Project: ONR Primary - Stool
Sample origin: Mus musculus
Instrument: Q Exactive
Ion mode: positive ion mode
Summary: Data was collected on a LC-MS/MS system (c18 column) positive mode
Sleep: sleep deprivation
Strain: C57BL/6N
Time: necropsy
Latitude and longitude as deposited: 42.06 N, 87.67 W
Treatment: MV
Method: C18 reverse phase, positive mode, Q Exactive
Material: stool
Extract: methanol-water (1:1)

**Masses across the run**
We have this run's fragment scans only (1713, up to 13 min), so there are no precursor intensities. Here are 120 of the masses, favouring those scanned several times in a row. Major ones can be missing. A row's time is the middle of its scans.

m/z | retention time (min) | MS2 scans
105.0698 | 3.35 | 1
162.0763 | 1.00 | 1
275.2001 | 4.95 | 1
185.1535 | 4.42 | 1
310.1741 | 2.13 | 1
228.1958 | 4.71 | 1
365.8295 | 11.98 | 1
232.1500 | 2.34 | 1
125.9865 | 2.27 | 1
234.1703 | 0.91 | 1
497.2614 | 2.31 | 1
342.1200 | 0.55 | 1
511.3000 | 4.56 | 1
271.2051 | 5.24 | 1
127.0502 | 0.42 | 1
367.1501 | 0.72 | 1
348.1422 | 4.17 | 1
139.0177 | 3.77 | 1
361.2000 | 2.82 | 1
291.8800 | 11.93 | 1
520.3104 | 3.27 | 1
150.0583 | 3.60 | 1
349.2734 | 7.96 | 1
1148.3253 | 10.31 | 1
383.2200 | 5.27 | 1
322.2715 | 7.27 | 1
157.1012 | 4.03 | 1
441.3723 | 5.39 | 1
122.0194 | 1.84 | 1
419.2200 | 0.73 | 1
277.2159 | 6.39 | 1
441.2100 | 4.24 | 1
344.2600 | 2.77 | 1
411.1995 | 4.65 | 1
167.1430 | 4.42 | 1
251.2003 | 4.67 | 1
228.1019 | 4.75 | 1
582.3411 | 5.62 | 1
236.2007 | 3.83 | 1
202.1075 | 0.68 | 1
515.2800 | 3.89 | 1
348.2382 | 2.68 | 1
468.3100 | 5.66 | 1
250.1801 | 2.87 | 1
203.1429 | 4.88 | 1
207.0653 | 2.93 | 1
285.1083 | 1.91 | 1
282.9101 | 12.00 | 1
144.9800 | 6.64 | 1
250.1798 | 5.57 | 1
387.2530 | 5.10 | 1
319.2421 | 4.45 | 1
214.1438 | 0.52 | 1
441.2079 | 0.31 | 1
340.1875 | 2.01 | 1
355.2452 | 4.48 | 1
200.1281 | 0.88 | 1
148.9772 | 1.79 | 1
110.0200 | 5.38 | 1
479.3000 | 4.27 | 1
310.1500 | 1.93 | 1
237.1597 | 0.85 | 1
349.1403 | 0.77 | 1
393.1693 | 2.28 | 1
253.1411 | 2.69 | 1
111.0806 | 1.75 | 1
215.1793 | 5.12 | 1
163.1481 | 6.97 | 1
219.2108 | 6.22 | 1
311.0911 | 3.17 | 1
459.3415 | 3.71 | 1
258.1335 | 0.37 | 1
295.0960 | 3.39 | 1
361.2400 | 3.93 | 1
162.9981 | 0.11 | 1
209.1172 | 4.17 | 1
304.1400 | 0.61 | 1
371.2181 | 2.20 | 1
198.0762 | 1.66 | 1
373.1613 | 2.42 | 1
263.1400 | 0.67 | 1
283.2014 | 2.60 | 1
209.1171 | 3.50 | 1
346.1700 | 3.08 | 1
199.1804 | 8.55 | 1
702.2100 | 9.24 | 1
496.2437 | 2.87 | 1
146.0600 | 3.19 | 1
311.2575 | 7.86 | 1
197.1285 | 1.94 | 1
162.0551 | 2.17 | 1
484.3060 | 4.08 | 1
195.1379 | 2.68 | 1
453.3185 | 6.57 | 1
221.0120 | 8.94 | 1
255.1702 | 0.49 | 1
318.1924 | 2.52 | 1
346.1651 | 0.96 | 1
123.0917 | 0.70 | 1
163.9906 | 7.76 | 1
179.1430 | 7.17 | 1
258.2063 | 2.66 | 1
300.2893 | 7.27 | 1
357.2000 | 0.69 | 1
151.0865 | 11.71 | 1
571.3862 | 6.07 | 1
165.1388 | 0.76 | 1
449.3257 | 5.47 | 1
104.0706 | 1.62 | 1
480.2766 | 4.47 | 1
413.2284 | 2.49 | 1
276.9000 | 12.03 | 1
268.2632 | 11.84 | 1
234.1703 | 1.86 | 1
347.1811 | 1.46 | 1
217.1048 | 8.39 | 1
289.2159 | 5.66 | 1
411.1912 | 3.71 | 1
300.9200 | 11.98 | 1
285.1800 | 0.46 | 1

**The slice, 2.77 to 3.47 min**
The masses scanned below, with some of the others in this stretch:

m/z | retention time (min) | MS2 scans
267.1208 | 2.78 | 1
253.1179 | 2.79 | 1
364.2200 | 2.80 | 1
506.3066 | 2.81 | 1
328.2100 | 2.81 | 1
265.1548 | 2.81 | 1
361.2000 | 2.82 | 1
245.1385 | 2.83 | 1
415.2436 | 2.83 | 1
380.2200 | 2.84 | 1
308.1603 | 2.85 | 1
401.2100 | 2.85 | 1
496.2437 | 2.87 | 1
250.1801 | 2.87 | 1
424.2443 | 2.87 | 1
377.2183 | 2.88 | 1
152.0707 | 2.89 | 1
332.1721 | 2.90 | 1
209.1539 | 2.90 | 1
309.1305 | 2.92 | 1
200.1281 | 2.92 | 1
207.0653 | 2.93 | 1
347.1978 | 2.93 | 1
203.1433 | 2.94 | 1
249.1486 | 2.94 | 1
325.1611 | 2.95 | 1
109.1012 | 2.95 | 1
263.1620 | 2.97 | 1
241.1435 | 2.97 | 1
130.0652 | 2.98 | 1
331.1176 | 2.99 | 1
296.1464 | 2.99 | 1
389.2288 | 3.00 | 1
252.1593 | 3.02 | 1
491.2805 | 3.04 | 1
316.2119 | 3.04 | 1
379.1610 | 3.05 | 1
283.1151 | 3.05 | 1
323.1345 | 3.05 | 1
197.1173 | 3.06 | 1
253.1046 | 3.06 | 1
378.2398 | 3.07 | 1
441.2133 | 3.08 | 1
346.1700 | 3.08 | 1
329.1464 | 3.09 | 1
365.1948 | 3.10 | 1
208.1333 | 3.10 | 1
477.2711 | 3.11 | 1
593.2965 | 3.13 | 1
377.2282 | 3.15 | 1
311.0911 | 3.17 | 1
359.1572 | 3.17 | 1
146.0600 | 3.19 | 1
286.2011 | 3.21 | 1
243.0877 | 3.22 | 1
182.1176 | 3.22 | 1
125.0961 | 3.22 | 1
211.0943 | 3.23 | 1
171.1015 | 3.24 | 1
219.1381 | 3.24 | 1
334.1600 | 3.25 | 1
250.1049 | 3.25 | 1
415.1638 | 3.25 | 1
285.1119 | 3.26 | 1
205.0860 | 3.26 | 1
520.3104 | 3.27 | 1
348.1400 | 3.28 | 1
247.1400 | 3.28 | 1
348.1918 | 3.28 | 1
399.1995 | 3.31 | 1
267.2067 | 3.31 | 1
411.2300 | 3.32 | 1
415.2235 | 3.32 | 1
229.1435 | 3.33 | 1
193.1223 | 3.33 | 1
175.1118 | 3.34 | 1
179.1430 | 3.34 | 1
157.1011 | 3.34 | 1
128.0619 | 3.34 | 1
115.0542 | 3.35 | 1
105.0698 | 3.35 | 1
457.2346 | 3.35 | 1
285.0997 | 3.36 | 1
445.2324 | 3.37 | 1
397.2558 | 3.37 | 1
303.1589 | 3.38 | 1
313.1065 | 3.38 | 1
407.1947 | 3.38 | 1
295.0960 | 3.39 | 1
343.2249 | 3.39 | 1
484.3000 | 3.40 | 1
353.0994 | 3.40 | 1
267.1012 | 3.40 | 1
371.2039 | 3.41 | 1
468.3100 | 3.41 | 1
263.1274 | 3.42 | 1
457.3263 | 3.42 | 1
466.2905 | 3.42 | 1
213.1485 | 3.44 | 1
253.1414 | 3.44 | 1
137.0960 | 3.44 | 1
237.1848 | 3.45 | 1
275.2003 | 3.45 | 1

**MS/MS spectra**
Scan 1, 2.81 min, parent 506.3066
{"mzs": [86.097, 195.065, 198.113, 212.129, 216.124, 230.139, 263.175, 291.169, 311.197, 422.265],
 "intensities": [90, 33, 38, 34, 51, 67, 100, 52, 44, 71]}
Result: Tentative composition C23H44N3O9+.
Peaks:
86.097 C5H12N+
195.065 C10H11O4+
198.113 C10H16NO3+
212.129 C11H18NO3+
216.124 C10H18NO4+
230.139 C11H20NO4+
263.175 C15H23N2O2+
311.197 C16H27N2O4+
422.265 C22H36N3O5+

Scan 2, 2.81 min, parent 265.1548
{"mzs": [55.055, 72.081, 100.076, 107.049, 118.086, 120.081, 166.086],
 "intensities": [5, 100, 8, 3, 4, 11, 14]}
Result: C14H21N2O3+; most likely C14H20N2O3 as [M+H]+. No structure assigned. Likely class: Carboxylic acids and derivatives.
Peaks:
55.055 C4H7+
72.081 C4H10N+
100.076 C5H10NO+
120.081 C8H10N+
166.086 C9H12NO2+
Possible structures for C14H20N2O3 [M+H]+ (probability):
Valylphenylalanine, CC(C)C(N)C(=O)NC(Cc1ccccc1)C(=O)O: 0.39
not listed: 0.61

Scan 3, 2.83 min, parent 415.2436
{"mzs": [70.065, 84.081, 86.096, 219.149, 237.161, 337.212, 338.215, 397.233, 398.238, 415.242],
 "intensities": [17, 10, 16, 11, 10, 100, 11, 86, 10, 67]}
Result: Precursor loses H2O to 397.233. Formula candidates: C20H35N2O7+ 0.89. Top candidate: [M+H]+ of C20H34N2O7. Assuming C20H35N2O7+: peaks explained: 397.233 C20H33N2O6+, 337.212 C18H29N2O4+, 237.161 C13H21N2O2+, 219.149 C13H19N2O+, 86.096 C5H12N+, 84.081 C5H10N+, 70.065 C4H8N+. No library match.

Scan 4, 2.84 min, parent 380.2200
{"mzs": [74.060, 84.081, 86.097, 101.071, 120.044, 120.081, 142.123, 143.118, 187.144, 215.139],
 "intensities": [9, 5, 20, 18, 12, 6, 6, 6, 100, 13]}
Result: C19H30N3O5+; most likely C19H29N3O5 as [M+H]+. No structure assigned. Likely class: Polypeptides.
Peaks:
74.060 C3H8NO+
84.081 C5H10N+
86.097 C5H12N+
101.071 C4H9N2O+
120.044 C7H6NO+
120.081 C8H10N+
142.123 C8H16NO+
143.118 C7H15N2O+
187.144 C9H19N2O2+
215.139 C10H19N2O3+
Possible structures for C19H29N3O5 [M+H]+ (probability):
Thr-Ile-Phe, CCC(C)C(NC(=O)C(N)C(C)O)C(=O)NC(Cc1ccccc1)C(=O)O: 0.44
Thr-Leu-Phe, CC(C)CC(NC(=O)C(N)C(C)O)C(=O)NC(Cc1ccccc1)C(=O)O: 0.07
not listed: 0.49

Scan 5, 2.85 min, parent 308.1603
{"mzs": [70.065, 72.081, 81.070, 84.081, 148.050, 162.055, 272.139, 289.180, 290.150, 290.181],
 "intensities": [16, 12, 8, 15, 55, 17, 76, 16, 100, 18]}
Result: C15H22N3O4+; most likely C15H21N3O4 as [M+H]+. No structure assigned.
Peaks:
70.065 C4H8N+
72.081 C4H10N+
81.070 C6H9+
84.081 C5H10N+
148.050 C7H6N3O+
162.055 C9H8NO2+
272.139 C15H18N3O2+
290.150 C15H20N3O3+

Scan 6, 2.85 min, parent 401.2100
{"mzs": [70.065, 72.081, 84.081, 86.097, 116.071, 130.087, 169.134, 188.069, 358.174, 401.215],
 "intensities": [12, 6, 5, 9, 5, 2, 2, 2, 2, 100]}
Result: Low-mass fragments fit 169.134 C9H17N2O+, 130.087 C6H12NO2+, 116.071 C5H10NO2+, 86.097 C5H12N+, 84.081 C5H10N+, 72.081 C4H10N+, 70.065 C4H8N+. Commonly read as 86.097 (leucine or isoleucine immonium), 84.081 (lysine or pipecolate immonium), 70.065 (proline immonium), though other structures fit. Formula candidates: C19H33N2O5S+ 0.41. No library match.

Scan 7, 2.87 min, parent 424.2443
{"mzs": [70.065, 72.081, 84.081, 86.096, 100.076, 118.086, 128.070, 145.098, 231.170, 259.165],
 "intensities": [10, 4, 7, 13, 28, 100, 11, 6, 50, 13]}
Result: C21H34N3O6+; most likely C21H33N3O6 as [M+H]+. No structure assigned. Likely class: Carboxylic acids and derivatives.
Peaks:
70.065 C4H8N+
84.081 C5H10N+
86.096 C5H12N+
100.076 C5H10NO+
118.086 C5H12NO2+
128.070 C6H10NO2+
145.098 C6H13N2O2+
231.170 C11H23N2O3+
259.165 C12H23N2O4+

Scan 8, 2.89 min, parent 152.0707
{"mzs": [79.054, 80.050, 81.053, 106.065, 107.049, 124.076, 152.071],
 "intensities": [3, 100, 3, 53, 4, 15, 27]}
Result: Ion formula C8H10NO2+; adduct and structure open.
Peaks:
80.050 C5H6N+
106.065 C7H8N+
124.076 C7H10NO+
152.071 C8H10NO2+ (precursor)
Possible structures (probability):
1-(2-hydroxyethyl)-5-(hydroxymethyl)pyrrole-2-carbaldehyde, O=Cc1ccc(CO)n1CCO as [M+H-H2O]+: 0.33
Microindolinone A, O=C1c2cc[nH]c2CCC1O as [M+H]+: 0.03
not listed: 0.64

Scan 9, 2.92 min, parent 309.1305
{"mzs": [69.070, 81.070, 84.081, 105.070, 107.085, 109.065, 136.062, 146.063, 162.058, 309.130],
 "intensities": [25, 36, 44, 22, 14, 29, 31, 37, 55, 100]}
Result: Low-mass fragments fit 136.062 C5H6N5+, 109.065 C7H9O+, 107.085 C8H11+, 105.070 C8H9+, 84.081 C5H10N+, 81.070 C6H9+, 69.070 C5H9+. Commonly read as 136.062 (protonated adenine), 84.081 (lysine or pipecolate immonium), though other structures fit. Formula: undetermined. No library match.

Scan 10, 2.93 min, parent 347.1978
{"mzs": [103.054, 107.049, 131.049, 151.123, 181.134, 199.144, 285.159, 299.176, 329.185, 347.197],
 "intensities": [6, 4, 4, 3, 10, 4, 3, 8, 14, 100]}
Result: Formula candidates: C19H27N2O4+ 0.64. Top candidate: [M+H]+ of C19H26N2O4. Assuming C19H27N2O4+: fragment formulas: 329.185 C19H25N2O3+, 299.176 C18H23N2O2+, 285.159 C17H21N2O2+, 199.144 C10H19N2O2+, 181.134 C10H17N2O+, 151.123 C9H15N2+, 131.049 C9H7O+, 107.049 C7H7O+, 103.054 C8H7+. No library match.

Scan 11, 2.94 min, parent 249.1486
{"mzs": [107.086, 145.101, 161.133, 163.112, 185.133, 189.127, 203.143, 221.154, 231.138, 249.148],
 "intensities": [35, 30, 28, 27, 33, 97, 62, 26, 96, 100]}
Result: Ion formula C15H21O3+; adduct and structure open.
Peaks:
107.086 C8H11+
145.101 C11H13+
161.133 C12H17+
163.112 C11H15O+
185.133 C14H17+
189.127 C13H17O+
203.143 C14H19O+
221.154 C14H21O2+
231.138 C15H19O2+
249.148 C15H21O3+ (precursor)

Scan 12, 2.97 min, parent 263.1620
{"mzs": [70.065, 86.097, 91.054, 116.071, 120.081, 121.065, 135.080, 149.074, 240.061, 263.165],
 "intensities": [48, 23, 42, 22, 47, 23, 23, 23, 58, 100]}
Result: Low-mass fragments fit 116.071 C5H10NO2+, 86.097 C5H12N+, 70.065 C4H8N+. Commonly read as 86.097 (leucine or isoleucine immonium), 70.065 (proline immonium), though other structures fit. Formula: undetermined. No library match.

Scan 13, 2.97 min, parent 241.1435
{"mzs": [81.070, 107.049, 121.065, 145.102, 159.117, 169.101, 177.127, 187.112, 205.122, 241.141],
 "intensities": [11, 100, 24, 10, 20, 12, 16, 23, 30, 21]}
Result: C13H21O4+; most likely C13H20O4 as [M+H]+. No structure assigned.
Peaks:
81.070 C6H9+
107.049 C7H7O+
121.065 C8H9O+
145.102 C11H13+
159.117 C12H15+
169.101 C13H13+
177.127 C12H17O+
187.112 C13H15O+
205.122 C13H17O2+
241.141 C13H21O4+ (precursor)

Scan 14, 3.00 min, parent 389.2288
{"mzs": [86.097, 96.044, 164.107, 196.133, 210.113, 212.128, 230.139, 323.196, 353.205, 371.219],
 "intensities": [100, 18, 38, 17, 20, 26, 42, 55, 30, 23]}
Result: Ion formula C18H33N2O7+; adduct and structure open. Likely class: Carboxylic acids and derivatives.
Peaks:
86.097 C5H12N+
96.044 C5H6NO+
164.107 C10H14NO+
196.133 C11H18NO2+
210.113 C11H16NO3+
212.128 C11H18NO3+
230.139 C11H20NO4+
323.196 C17H27N2O4+
371.219 C18H31N2O6+

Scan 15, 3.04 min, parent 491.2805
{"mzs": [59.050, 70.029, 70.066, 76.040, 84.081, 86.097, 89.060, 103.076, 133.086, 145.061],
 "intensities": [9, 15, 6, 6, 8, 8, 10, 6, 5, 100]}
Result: Low-mass fragments fit 145.061 C5H9N2O3+, 133.086 C6H13O3+, 103.076 C5H11O2+, 89.060 C4H9O2+, 86.097 C5H12N+, 84.081 C5H10N+, 76.040 C2H6NO2+, 70.066 C4H8N+, 70.029 C3H4NO+, 59.050 C3H7O+. Formula: undetermined. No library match.

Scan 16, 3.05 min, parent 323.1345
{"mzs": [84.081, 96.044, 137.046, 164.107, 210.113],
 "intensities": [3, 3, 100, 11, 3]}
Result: Formula candidates: C14H19N4O5+ 0.59. Top candidate: [M+H]+ of C14H18N4O5. Assuming C14H19N4O5+: assigned ions: 164.107 C10H14NO+, 137.046 C5H5N4O+. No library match.

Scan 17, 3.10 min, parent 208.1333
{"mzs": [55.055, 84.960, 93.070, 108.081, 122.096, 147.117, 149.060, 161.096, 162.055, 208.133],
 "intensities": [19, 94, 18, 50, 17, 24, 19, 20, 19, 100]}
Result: Ion formula C12H18NO2+; adduct and structure open.
Peaks:
55.055 C4H7+
93.070 C7H9+
108.081 C7H10N+
122.096 C8H12N+
147.117 C11H15+
149.060 C9H9O2+
161.096 C11H13O+
208.133 C12H18NO2+ (precursor)

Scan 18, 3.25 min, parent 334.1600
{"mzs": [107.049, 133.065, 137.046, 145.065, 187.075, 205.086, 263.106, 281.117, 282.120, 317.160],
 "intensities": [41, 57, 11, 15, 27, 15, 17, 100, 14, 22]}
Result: Likely metal adduct ion.

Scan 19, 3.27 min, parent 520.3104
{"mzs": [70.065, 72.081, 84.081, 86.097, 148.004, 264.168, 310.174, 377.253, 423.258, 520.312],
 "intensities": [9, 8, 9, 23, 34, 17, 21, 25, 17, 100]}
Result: C24H43N5NaO6+; most likely C24H43N5O6 as [M+Na]+. No structure assigned. Another ion of the same compound would help confirm this.
Peaks:
70.065 C4H8N+
72.081 C4H10N+
84.081 C5H10N+
86.097 C5H12N+
264.168 C12H23N3NaO2+
310.174 C13H25N3NaO4+
423.258 C19H36N4NaO5+
520.312 C24H43N5NaO6+ (precursor)

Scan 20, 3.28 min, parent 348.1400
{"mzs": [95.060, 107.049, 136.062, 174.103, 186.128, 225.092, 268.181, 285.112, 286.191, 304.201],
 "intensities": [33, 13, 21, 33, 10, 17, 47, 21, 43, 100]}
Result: Low-mass fragments fit 136.062 C5H6N5+, 107.049 C7H7O+, 95.060 C5H7N2+. Commonly read as 136.062 (protonated adenine), though other structures fit. Formula: undetermined. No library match.

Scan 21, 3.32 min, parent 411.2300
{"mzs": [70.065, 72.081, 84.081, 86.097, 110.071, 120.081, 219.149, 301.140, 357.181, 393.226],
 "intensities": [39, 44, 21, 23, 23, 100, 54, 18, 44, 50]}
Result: Low-mass fragments fit 120.081 C8H10N+, 110.071 C5H8N3+, 86.097 C5H12N+, 84.081 C5H10N+, 72.081 C4H10N+, 70.065 C4H8N+. Commonly read as 120.081 (phenylalanine immonium), 110.071 (histidine immonium), 86.097 (leucine or isoleucine immonium), though other structures fit. Formula: undetermined. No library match.

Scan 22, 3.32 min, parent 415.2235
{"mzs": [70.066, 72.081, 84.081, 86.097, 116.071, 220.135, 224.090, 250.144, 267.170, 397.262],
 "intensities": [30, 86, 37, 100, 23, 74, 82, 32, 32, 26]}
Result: C23H31N2O5+; most likely C23H30N2O5 as [M+H]+. No structure assigned.
Peaks:
70.066 C4H8N+
72.081 C4H10N+
84.081 C5H10N+
86.097 C5H12N+
116.071 C5H10NO2+
250.144 C14H20NO3+
267.170 C14H23N2O3+
Possible structures for C23H30N2O5 [M+H]+ (probability):
COc1cc(CCC(=O)NCCCCNC(=O)CCc2ccc(O)cc2)ccc1O (in silico): 0.14
not listed: 0.86

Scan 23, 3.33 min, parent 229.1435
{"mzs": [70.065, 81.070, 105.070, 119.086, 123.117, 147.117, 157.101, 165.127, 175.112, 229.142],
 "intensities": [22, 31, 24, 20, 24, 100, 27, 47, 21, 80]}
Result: Precursor loses 3 H2O to 175.112, CH2O2 + H2O to 165.127. Low-mass fragments fit 165.127 C11H17O+, 123.117 C9H15+, 81.070 C6H9+, 70.065 C4H8N+. Commonly read as 70.065 (proline immonium), though other structures fit. Formula: undetermined. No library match.

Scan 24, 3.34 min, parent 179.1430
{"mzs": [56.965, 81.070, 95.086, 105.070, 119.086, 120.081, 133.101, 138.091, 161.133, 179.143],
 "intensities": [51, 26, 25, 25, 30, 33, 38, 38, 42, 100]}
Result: Precursor loses H2O to 161.133, C2H6O to 133.101. Low-mass fragments fit 161.133 C12H17+, 133.101 C10H13+, 120.081 C8H10N+, 119.086 C9H11+, 105.070 C8H9+, 95.086 C7H11+, 81.070 C6H9+. Commonly read as 120.081 (phenylalanine immonium), though other structures fit. Formula: undetermined. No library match.

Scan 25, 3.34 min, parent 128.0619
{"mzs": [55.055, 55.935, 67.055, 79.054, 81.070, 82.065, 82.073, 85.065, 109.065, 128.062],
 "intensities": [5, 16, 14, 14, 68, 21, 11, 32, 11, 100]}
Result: Low-mass fragments fit 67.055 C5H7+. Formula: undetermined. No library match.

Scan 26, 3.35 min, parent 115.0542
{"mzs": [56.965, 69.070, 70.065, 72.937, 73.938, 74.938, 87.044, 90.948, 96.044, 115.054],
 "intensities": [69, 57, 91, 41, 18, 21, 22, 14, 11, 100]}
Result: Formula: undetermined. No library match.

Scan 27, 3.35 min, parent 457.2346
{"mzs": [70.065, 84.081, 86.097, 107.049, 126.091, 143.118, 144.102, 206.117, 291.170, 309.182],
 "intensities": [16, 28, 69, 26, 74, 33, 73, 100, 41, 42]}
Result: Low-mass fragments fit 144.102 C7H14NO2+, 143.118 C7H15N2O+, 126.091 C7H12NO+, 107.049 C7H7O+, 86.097 C5H12N+, 84.081 C5H10N+, 70.065 C4H8N+. Commonly read as 86.097 (leucine or isoleucine immonium), 84.081 (lysine or pipecolate immonium), 70.065 (proline immonium), though other structures fit. Formula: undetermined. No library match.

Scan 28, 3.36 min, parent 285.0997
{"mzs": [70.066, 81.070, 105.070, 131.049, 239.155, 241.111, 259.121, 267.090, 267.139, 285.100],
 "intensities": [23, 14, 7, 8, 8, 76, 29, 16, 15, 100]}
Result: Tentative composition C13H18ClN2O3+.
Peaks:
70.066 C4H8N+
81.070 C6H9+
105.070 C8H9+
131.049 C9H7O+
241.111 C12H18ClN2O+
267.090 C13H16ClN2O2+
285.100 C13H18ClN2O3+ (precursor)

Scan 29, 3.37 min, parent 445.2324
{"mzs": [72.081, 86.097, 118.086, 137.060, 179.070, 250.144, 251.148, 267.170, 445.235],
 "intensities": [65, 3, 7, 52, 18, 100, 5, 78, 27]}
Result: [M+H]+ of C24H32N2O6; best candidate, uncertain: JBIR-94, COc1cc(CCC(=O)NCCCCNC(=O)CCc2ccc(O)c(OC)c2)ccc1O. Likely class: Phenols.
Peaks:
72.081 C4H10N+
118.086 C5H12NO2+
137.060 C8H9O2+
179.070 C10H11O3+
250.144 C14H20NO3+
267.170 C14H23N2O3+
445.235 C24H33N2O6+ (precursor)
Possible structures for C24H32N2O6 [M+H]+ (probability):
JBIR-94, COc1cc(CCC(=O)NCCCCNC(=O)CCc2ccc(O)c(OC)c2)ccc1O: 0.70
not listed: 0.30

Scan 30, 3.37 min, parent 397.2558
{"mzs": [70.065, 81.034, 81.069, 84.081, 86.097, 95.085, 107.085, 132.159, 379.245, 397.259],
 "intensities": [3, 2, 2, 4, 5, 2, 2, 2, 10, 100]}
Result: Precursor loses H2O to 379.245. Low-mass fragments fit 107.085 C8H11+, 95.085 C7H11+, 86.097 C5H12N+, 84.081 C5H10N+, 81.069 C6H9+, 81.034 C5H5O+, 70.065 C4H8N+. Commonly read as 86.097 (leucine or isoleucine immonium), 84.081 (lysine or pipecolate immonium), 70.065 (proline immonium), though other structures fit. Formula: undetermined. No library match.

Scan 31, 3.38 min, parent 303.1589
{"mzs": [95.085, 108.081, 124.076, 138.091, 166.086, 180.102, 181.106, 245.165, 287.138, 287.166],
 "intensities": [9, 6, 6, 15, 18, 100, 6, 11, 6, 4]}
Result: Tentative composition C18H23O4+. Another ion of the same compound would help confirm this. Much of the strong signal is not assigned to this ion.

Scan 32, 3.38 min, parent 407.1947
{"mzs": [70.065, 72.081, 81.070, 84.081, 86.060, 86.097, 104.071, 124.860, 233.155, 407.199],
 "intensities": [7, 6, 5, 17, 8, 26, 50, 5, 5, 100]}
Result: Low-mass fragments fit 104.071 C4H10NO2+, 86.097 C5H12N+, 86.060 C4H8NO+, 84.081 C5H10N+, 81.070 C6H9+, 72.081 C4H10N+, 70.065 C4H8N+. Commonly read as 86.097 (leucine or isoleucine immonium), 84.081 (lysine or pipecolate immonium), though other structures fit. Formula: undetermined. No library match.

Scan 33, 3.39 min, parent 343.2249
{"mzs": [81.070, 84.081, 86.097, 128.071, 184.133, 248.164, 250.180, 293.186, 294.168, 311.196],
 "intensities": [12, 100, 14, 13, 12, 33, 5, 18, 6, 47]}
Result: Low-mass fragments fit 128.071 C6H10NO2+, 86.097 C5H12N+, 84.081 C5H10N+, 81.070 C6H9+. Commonly read as 84.081 (lysine or pipecolate immonium), though other structures fit. Formula: undetermined. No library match.

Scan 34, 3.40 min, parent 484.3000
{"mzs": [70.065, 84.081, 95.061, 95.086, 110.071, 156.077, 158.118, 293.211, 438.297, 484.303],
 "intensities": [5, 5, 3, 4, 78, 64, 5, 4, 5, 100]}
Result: C24H42N3O7+; most likely C24H41N3O7 as [M+H]+. No structure assigned. Likely class: Carboxylic acids and derivatives.
Peaks:
70.065 C4H8N+
84.081 C5H10N+
95.061 C5H7N2+
95.086 C7H11+
110.071 C5H8N3+
156.077 C6H10N3O2+
158.118 C8H16NO2+
293.211 C18H29O3+
438.297 C23H40N3O5+
484.303 C24H42N3O7+ (precursor)
Possible structures for C24H41N3O7 [M+H]+ (probability):
CC(CCCCCCCCCC(=O)NC(Cc1cnc[nH]1)C(=O)O)OC1OC(C)C(O)CC1O (in silico): 0.11
not listed: 0.89

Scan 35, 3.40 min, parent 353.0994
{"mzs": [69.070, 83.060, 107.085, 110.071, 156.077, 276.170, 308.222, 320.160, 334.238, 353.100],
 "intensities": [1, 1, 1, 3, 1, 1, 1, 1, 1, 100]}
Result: Low-mass fragments fit 110.071 C5H8N3+, 107.085 C8H11+, 83.060 C4H7N2+, 69.070 C5H9+. Commonly read as 110.071 (histidine immonium), though other structures fit. Formula: undetermined. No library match.

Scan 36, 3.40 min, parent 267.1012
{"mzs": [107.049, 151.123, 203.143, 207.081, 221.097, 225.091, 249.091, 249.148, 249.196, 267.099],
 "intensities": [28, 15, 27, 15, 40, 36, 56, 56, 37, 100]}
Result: Precursor loses H2O to 249.091, C2H2O to 225.091, CH2O2 to 221.097, C2H4O2 to 207.081. Low-mass fragments fit 151.123 C9H15N2+, 107.049 C7H7O+. Formula: undetermined. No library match.

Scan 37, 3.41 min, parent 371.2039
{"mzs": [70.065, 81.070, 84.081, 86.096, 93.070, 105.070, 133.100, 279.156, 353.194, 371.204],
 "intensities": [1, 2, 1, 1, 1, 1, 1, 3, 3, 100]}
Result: Precursor loses H2O to 353.194. Low-mass fragments fit 105.070 C8H9+, 93.070 C7H9+, 86.096 C5H12N+, 84.081 C5H10N+, 81.070 C6H9+, 70.065 C4H8N+. Commonly read as 86.096 (leucine or isoleucine immonium), 84.081 (lysine or pipecolate immonium), 70.065 (proline immonium), though other structures fit. Formula: undetermined. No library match.

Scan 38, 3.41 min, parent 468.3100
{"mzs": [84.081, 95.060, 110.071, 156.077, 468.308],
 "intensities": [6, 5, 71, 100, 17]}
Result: Low-mass fragments fit 156.077 C6H10N3O2+, 110.071 C5H8N3+, 84.081 C5H10N+. Commonly read as 110.071 (histidine immonium), though other structures fit. Formula: undetermined. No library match.

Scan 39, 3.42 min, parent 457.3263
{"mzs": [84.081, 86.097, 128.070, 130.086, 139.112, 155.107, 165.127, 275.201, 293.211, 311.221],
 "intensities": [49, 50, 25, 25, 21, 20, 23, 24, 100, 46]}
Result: Tentative composition C24H45N2O6+. This scan alone may not settle the call.
Peaks:
84.081 C5H10N+
86.097 C5H12N+
128.070 C6H10NO2+
130.086 C6H12NO2+
139.112 C9H15O+
155.107 C9H15O2+
165.127 C11H17O+
293.211 C18H29O3+
311.221 C18H31O4+

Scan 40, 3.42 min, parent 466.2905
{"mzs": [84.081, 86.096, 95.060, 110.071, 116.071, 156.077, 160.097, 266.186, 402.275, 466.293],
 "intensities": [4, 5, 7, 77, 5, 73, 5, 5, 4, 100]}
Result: Tentative composition C24H40N3O6+.
Peaks:
84.081 C5H10N+
86.096 C5H12N+
95.060 C5H7N2+
110.071 C5H8N3+
116.071 C5H10NO2+
156.077 C6H10N3O2+
160.097 C7H14NO3+
266.186 C14H24N3O2+
402.275 C23H36N3O3+
466.293 C24H40N3O6+ (precursor)

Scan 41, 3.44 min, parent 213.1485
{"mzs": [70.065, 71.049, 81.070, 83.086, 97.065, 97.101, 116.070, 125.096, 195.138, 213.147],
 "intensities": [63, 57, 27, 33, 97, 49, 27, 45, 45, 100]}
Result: Precursor loses H2O to 195.138. Low-mass fragments fit 125.096 C8H13O+, 97.101 C7H13+, 97.065 C6H9O+, 83.086 C6H11+, 81.070 C6H9+, 71.049 C4H7O+. Formula: undetermined. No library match.

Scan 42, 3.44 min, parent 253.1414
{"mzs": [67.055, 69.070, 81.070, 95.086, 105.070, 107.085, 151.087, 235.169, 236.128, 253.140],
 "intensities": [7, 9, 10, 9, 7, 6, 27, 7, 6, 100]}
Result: Low-mass fragments fit 107.085 C8H11+, 95.086 C7H11+, 81.070 C6H9+, 69.070 C5H9+, 67.055 C5H7+. Formula: undetermined. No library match.

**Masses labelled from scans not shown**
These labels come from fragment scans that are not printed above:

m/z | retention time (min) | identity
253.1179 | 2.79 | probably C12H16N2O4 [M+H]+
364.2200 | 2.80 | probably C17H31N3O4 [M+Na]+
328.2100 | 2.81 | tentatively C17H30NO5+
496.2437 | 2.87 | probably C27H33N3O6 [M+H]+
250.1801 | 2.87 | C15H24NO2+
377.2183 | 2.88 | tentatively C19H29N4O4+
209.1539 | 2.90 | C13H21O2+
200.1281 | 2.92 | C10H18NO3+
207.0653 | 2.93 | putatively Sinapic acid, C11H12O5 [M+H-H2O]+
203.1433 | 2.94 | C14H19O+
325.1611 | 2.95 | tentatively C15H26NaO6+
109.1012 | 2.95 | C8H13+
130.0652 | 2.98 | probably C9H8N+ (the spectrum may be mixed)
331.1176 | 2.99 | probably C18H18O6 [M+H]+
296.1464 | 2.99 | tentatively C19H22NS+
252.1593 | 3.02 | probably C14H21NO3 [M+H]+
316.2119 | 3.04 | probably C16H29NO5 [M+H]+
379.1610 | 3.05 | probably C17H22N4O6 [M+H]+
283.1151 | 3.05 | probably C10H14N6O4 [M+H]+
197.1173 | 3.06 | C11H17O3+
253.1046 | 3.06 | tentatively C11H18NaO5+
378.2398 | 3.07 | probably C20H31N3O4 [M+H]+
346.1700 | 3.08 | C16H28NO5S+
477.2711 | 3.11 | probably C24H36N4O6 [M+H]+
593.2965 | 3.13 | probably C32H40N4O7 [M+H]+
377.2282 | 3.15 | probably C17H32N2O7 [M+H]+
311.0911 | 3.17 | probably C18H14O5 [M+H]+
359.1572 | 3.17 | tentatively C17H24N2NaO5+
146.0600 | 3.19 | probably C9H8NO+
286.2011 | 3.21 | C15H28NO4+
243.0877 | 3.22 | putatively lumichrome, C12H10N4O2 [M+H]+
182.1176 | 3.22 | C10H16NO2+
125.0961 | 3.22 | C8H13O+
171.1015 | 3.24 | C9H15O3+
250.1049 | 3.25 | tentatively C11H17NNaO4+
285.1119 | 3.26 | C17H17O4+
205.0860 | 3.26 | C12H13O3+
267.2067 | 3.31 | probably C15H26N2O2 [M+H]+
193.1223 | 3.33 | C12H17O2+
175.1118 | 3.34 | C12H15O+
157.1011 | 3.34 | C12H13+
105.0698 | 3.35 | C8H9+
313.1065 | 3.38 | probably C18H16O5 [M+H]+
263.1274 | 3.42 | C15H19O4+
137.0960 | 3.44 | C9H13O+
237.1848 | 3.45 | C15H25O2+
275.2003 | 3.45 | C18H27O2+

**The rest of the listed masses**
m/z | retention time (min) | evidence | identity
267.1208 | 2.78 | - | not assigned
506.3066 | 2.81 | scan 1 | tentatively C23H44N3O9+
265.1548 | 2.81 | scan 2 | probably C14H20N2O3 [M+H]+
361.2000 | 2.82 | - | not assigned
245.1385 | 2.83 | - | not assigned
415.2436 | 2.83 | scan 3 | not assigned
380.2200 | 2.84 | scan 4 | probably C19H29N3O5 [M+H]+
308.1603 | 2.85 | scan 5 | probably C15H21N3O4 [M+H]+
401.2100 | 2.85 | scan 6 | not assigned
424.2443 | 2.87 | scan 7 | probably C21H33N3O6 [M+H]+
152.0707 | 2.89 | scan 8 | C8H10NO2+
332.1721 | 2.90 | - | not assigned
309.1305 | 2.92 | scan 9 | not assigned
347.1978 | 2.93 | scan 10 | not assigned
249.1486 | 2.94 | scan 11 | C15H21O3+
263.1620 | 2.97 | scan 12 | not assigned
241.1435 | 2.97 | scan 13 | probably C13H20O4 [M+H]+
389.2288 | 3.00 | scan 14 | C18H33N2O7+
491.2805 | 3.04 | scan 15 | not assigned
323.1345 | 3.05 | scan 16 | not assigned
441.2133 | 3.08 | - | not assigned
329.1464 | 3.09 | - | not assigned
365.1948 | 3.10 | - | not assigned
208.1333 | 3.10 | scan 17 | C12H18NO2+
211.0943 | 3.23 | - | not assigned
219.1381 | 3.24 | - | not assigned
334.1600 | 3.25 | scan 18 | probably a metal adduct ion
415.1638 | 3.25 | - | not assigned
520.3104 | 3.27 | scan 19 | probably C24H43N5O6 [M+Na]+
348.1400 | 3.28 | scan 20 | not assigned
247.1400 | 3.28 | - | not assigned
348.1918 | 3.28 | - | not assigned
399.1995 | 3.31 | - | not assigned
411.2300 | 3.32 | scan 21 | not assigned
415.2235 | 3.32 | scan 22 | probably C23H30N2O5 [M+H]+
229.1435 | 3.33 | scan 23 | not assigned
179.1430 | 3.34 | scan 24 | not assigned
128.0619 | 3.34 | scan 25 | not assigned
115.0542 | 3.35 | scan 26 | not assigned
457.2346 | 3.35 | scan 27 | not assigned
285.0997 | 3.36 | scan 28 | tentatively C13H18ClN2O3+
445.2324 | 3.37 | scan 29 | tentatively JBIR-94, C24H32N2O6 [M+H]+
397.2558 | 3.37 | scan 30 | not assigned
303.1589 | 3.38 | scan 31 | tentatively C18H23O4+ (the spectrum may be mixed)
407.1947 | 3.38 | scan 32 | not assigned
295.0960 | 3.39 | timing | probably [M+H-H2O]+ of the molecule that gives 313.1065 (C18H16O5)
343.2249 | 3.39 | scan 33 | not assigned
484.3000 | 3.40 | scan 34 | probably C24H41N3O7 [M+H]+
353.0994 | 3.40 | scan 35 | not assigned
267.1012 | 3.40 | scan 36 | not assigned
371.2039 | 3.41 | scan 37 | not assigned
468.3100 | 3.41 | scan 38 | not assigned
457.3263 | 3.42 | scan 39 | tentatively C24H45N2O6+
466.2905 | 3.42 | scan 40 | tentatively C24H40N3O6+
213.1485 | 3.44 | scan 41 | not assigned
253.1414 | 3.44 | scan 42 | not assigned

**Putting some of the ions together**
- At 3.38 min, 2 masses probably come from one molecule, C18H16O5: 313.1065 [M+H]+ and 295.0960 [M+H-H2O]+.